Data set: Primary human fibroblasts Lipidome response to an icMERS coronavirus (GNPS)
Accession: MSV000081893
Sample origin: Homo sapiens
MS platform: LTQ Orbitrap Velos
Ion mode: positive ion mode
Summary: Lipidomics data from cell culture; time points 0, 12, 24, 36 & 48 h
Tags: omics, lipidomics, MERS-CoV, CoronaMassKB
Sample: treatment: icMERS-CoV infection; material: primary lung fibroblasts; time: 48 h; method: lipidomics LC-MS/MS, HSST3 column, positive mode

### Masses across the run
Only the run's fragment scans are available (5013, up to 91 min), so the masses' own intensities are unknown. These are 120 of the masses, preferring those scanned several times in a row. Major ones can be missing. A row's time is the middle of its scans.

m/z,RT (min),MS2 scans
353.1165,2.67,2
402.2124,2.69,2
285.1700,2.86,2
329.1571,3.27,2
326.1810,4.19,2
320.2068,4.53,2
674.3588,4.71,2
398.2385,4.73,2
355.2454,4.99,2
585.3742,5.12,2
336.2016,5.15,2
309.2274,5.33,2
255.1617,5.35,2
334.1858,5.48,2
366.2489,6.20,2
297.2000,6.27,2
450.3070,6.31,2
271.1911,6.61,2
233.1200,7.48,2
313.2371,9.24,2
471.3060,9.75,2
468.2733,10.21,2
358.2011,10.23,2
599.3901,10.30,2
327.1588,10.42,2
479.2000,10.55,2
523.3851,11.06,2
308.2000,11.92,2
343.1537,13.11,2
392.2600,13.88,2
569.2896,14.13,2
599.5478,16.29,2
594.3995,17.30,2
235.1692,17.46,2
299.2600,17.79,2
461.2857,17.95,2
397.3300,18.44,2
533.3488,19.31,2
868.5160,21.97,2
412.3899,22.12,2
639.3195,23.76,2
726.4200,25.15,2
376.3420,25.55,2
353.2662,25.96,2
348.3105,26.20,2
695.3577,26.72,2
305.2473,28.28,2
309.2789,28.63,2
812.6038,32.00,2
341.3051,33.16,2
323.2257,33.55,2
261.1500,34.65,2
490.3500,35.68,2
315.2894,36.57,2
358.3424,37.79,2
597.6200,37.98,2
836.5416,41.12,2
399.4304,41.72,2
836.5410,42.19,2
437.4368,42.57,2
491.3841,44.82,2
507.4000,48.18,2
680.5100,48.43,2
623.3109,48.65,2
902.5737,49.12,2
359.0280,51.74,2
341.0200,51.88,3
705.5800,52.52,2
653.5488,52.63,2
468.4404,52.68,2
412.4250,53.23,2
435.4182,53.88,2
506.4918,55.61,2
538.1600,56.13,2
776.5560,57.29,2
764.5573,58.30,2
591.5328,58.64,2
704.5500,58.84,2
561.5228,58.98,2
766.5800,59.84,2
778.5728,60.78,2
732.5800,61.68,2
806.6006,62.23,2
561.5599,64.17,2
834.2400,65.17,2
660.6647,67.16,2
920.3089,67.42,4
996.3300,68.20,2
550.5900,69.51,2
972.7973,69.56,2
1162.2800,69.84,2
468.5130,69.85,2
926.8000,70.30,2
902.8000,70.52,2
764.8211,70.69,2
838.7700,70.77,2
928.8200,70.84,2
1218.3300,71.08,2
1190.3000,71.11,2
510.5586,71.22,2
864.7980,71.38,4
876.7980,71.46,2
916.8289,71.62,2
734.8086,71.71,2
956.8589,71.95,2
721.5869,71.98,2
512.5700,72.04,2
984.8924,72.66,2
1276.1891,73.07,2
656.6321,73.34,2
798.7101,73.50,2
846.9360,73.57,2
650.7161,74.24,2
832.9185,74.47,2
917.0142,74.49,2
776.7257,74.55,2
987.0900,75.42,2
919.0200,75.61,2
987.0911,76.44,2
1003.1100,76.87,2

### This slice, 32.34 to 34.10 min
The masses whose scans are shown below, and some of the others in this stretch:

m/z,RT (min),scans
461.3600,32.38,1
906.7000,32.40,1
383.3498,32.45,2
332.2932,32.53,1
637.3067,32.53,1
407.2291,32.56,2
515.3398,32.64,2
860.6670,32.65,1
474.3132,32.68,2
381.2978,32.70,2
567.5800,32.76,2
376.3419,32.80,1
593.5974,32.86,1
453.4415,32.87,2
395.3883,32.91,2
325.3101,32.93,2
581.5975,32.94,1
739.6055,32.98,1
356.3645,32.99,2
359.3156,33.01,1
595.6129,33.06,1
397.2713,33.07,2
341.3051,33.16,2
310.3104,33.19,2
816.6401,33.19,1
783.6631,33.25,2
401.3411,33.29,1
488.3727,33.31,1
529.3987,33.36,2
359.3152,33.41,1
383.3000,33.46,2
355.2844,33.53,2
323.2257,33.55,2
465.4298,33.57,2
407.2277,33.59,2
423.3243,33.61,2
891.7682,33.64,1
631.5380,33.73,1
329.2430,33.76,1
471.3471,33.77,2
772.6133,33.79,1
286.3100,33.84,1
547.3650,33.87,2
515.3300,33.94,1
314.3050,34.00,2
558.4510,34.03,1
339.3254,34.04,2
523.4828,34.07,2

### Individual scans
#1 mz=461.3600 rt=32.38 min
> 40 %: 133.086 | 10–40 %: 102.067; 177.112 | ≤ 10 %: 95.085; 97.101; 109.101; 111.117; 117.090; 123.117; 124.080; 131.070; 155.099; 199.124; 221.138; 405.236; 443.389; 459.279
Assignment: By mass alone: 123.117 C9H15+, 111.117 C8H15+, 109.101 C8H13+, 97.101 C7H13+.

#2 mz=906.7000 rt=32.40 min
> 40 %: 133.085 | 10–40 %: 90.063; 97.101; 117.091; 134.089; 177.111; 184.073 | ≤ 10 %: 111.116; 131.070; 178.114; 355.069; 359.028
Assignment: Tentative composition C46H98NO15+. The selected precursor is its M+2 isotope peak.

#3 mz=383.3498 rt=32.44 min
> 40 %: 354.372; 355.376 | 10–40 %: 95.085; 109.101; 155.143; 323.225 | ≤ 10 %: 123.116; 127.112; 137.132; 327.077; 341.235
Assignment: By mass alone: 137.132 C10H17+, 109.101 C8H13+, 95.085 C7H11+.

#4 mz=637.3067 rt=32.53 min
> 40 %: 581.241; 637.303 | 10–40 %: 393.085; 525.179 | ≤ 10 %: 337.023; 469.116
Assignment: Mass differences fit C4H8 to 581.241. Formula candidates: C29H49O15+ 0.43.

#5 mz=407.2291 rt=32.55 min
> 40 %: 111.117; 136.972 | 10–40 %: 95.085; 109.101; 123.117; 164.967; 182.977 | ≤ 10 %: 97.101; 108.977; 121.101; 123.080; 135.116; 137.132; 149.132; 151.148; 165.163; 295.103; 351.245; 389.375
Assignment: By mass alone: 151.148 C11H19+, 149.132 C11H17+, 137.132 C10H17+, 123.117 C9H15+, 111.117 C8H15+, 109.101 C8H13+, 97.101 C7H13+, 95.085 C7H11+.

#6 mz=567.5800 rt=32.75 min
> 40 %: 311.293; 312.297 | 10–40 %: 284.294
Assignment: Ion formula C36H75N2O2+; adduct and structure open. This scan alone may not settle the call. Some main peaks are unassigned, so the spectrum may be mixed.

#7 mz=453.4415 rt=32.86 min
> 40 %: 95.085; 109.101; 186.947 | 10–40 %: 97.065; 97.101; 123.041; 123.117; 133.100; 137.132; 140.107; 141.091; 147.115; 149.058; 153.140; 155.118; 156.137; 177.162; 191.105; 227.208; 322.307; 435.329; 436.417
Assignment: Mass differences fit NH3 to 436.417. By mass alone: 153.140 C9H17N2+, 123.117 C9H15+, 109.101 C8H13+, 97.101 C7H13+, 95.085 C7H11+.

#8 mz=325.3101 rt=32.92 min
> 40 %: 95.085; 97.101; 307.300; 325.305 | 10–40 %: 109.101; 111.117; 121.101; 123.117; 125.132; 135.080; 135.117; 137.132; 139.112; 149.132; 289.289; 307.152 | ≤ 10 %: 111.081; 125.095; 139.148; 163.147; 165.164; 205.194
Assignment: Ion C21H41O2+, likely [M+H]+ of C21H40O2; structure open.
Peak assignments:
  m/z 95.085 C7H11+
  m/z 97.101 C7H13+
  m/z 109.101 C8H13+
  m/z 111.081 C7H11O+
  m/z 111.117 C8H15+
  m/z 121.101 C9H13+
  m/z 123.117 C9H15+
  m/z 125.095 C8H13O+
  m/z 125.132 C9H17+
  m/z 135.117 C10H15+
  m/z 137.132 C10H17+
  m/z 139.112 C9H15O+
  m/z 139.148 C10H19+
  m/z 149.132 C11H17+
  m/z 163.147 C12H19+
  m/z 165.164 C12H21+
  m/z 289.289 C21H37+ (loss of 2 H2O)
  m/z 307.300 C21H39O+ (loss of H2O)

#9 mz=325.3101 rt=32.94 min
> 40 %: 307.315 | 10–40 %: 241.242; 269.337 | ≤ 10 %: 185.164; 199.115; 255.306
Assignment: Ion formula C21H41O2+; adduct and structure open. This scan alone may not settle the call. Some main peaks are unassigned, so the spectrum may be mixed.

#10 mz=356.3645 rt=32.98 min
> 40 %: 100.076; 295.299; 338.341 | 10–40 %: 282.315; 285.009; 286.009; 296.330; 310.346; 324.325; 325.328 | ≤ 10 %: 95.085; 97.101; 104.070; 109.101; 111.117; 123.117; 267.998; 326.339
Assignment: By mass alone: 123.117 C9H15+, 109.101 C8H13+, 97.101 C7H13+, 95.085 C7H11+.

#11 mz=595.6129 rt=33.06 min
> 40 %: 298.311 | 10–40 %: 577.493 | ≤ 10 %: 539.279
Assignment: Possibly a dimer of the ion at 298.311. Formula candidates: C38H79N2O2+ 0.12.

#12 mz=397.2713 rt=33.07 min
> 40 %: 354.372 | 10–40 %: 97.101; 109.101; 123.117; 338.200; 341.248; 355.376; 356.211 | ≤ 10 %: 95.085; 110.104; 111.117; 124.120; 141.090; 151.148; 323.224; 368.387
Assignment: Mass differences fit C3H9N to 338.200. By mass alone: 123.117 C9H15+, 111.117 C8H15+, 109.101 C8H13+, 97.101 C7H13+, 95.085 C7H11+.

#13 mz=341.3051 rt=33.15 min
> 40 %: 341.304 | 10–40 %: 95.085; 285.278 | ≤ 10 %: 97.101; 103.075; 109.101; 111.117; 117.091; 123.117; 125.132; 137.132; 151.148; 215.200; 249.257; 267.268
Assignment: Likely the lipid MG 18:0 (C21H42O4, [M+H-H2O]+).
Peak assignments:
  m/z 95.085 C7H11+
  m/z 97.101 C7H13+
  m/z 103.075 C5H11O2+
  m/z 109.101 C8H13+
  m/z 111.117 C8H15+
  m/z 117.091 C6H13O2+
  m/z 123.117 C9H15+
  m/z 125.132 C9H17+
  m/z 137.132 C10H17+
  m/z 151.148 C11H19+
  m/z 215.200 C13H27O2+
  m/z 249.257 C18H33+ (loss of C3H8O3)
  m/z 267.268 C18H35O+ (loss of C3H6O2)
  m/z 285.278 C18H37O2+ (loss of C3H4O)
  m/z 341.304 C21H41O3+ (precursor)

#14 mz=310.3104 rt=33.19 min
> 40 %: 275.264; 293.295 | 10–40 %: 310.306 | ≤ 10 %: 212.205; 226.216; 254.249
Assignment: Tentative composition C20H40NO+. This scan alone may not settle the call. Some main peaks are unassigned, so the spectrum may be mixed.

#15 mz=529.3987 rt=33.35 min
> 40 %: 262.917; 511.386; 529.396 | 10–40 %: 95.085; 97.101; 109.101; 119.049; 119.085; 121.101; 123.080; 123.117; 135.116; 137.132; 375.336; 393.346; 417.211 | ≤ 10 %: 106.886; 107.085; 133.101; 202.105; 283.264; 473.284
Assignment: Tentative composition C32H53N2O4+.
Peak assignments:
  m/z 95.085 C7H11+
  m/z 97.101 C7H13+
  m/z 107.085 C8H11+
  m/z 109.101 C8H13+
  m/z 119.049 C8H7O+
  m/z 119.085 C9H11+
  m/z 121.101 C9H13+
  m/z 123.080 C8H11O+
  m/z 123.117 C9H15+
  m/z 133.101 C10H13+
  m/z 135.116 C10H15+
  m/z 137.132 C10H17+
  m/z 202.105 C9H16NO4+
  m/z 283.264 C18H35O2+
  m/z 375.336 C24H43N2O+
  m/z 393.346 C24H45N2O2+
  m/z 511.386 C32H51N2O3+ (loss of H2O)
  m/z 529.396 C32H53N2O4+ (precursor)

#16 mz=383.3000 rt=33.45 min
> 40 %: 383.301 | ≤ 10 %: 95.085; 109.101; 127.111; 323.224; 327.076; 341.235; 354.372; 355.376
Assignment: By mass alone: 109.101 C8H13+, 95.085 C7H11+.

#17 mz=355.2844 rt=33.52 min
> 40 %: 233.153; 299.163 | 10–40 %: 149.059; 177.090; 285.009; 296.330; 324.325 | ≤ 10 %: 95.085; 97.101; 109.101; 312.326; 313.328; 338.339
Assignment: By mass alone: 109.101 C8H13+, 97.101 C7H13+, 95.085 C7H11+.

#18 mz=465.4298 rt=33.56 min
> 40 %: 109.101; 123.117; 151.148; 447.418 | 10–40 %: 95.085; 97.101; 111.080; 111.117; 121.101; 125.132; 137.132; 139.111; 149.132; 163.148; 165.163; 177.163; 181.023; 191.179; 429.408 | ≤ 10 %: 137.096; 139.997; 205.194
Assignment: Ion formula C30H57O3+; adduct and structure open.
Peak assignments:
  m/z 95.085 C7H11+
  m/z 97.101 C7H13+
  m/z 109.101 C8H13+
  m/z 111.080 C7H11O+
  m/z 111.117 C8H15+
  m/z 121.101 C9H13+
  m/z 123.117 C9H15+
  m/z 125.132 C9H17+
  m/z 137.096 C9H13O+
  m/z 137.132 C10H17+
  m/z 139.111 C9H15O+
  m/z 149.132 C11H17+
  m/z 151.148 C11H19+
  m/z 163.148 C12H19+
  m/z 165.163 C12H21+
  m/z 177.163 C13H21+
  m/z 191.179 C14H23+
  m/z 205.194 C15H25+
  m/z 429.408 C30H53O+ (loss of 2 H2O)
  m/z 447.418 C30H55O2+ (loss of H2O)

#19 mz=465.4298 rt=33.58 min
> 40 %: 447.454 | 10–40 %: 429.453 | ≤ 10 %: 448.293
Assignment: Ion formula C30H57O3+; adduct and structure open. This scan alone may not settle the call. Some main peaks are unassigned, so the spectrum may be mixed.

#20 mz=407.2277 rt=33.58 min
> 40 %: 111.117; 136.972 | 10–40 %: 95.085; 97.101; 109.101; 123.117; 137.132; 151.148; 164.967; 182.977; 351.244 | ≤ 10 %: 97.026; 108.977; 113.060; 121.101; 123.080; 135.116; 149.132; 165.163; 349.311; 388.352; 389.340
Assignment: By mass alone: 151.148 C11H19+, 149.132 C11H17+, 137.132 C10H17+, 135.116 C10H15+, 123.117 C9H15+, 121.101 C9H13+, 111.117 C8H15+, 109.101 C8H13+, 97.101 C7H13+, 95.085 C7H11+.

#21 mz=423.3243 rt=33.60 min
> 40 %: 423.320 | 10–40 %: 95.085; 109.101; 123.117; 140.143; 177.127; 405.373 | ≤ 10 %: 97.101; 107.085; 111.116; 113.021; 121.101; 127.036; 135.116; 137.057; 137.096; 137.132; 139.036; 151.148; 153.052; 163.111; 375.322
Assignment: Mass differences fit CH4S to 375.322. By mass alone: 151.148 C11H19+, 140.143 C9H18N+, 137.132 C10H17+, 135.116 C10H15+, 123.117 C9H15+, 121.101 C9H13+, 111.116 C8H15+, 109.101 C8H13+, 107.085 C8H11+, 97.101 C7H13+, 95.085 C7H11+.

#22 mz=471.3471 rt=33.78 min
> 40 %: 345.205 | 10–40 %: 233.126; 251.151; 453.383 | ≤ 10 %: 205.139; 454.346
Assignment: Tentative composition C30H47O4+. This scan alone may not settle the call.
Peak assignments:
  m/z 345.205 C21H29O4+

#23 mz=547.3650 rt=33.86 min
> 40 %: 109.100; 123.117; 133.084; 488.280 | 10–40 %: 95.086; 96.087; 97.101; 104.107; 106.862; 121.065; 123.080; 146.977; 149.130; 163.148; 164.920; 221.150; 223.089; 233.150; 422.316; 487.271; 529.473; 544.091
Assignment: By mass alone: 163.148 C12H19+, 123.117 C9H15+, 104.107 C5H14NO+, 97.101 C7H13+, 95.086 C7H11+. Commonly read as 104.107 (choline), though other structures fit.

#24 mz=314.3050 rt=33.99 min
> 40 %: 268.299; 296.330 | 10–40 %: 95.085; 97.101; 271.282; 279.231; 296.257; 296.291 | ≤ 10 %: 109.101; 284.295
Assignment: Tentative composition C19H40NO2+.

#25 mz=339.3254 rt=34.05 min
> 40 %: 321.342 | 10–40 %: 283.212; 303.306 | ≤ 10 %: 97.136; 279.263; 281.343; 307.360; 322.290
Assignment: Ion formula C22H43O2+; adduct and structure open. This scan alone may not settle the call. Some main peaks are unassigned, so the spectrum may be mixed.

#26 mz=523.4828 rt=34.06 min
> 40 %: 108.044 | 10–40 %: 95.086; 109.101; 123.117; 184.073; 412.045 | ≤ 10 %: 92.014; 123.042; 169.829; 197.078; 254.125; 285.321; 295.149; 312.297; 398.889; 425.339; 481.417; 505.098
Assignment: By mass alone: 123.117 C9H15+, 95.086 C7H11+.

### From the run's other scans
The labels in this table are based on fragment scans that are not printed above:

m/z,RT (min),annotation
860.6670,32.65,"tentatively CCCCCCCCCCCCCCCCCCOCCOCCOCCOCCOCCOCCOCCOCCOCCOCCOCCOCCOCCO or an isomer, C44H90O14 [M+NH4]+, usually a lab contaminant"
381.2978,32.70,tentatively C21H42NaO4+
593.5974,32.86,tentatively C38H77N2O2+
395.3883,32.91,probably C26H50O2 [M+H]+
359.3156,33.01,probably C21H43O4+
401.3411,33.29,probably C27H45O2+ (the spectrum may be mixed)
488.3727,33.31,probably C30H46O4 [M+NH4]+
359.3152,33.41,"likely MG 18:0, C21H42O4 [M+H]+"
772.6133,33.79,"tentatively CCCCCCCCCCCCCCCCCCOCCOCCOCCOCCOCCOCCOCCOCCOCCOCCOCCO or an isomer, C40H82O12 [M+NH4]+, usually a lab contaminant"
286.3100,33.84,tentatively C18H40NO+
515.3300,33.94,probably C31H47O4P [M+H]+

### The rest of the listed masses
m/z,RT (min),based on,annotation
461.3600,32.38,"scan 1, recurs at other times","unknown (perhaps background, or a peak's tail)"
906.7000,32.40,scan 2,perhaps an isotope peak of C46H98NO15+
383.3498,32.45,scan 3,unknown
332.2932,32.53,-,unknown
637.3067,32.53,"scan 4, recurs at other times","unknown (perhaps background, or a peak's tail)"
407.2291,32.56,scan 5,unknown
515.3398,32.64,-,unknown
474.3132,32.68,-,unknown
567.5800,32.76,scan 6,probably C36H75N2O2+ (the spectrum may be mixed)
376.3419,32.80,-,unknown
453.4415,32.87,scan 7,unknown
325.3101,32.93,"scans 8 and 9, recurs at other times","probably C21H40O2 [M+H]+ (perhaps background, or a peak's tail)"
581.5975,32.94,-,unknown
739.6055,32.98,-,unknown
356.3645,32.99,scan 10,unknown
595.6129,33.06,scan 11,unknown
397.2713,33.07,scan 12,unknown
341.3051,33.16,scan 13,"likely MG 18:0, C21H42O4 [M+H-H2O]+"
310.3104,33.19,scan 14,tentatively C20H40NO+ (the spectrum may be mixed)
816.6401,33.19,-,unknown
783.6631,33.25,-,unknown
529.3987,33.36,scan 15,tentatively C32H53N2O4+
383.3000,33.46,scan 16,unknown
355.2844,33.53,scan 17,unknown
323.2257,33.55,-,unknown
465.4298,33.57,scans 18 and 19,C30H57O3+
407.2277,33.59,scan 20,unknown
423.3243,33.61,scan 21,unknown
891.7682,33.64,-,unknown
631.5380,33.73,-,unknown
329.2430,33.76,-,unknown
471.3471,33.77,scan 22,tentatively C30H47O4+
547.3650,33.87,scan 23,unknown
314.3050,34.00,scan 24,tentatively C19H40NO2+
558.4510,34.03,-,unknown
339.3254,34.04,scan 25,probably C22H43O2+ (the spectrum may be mixed)
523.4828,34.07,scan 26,unknown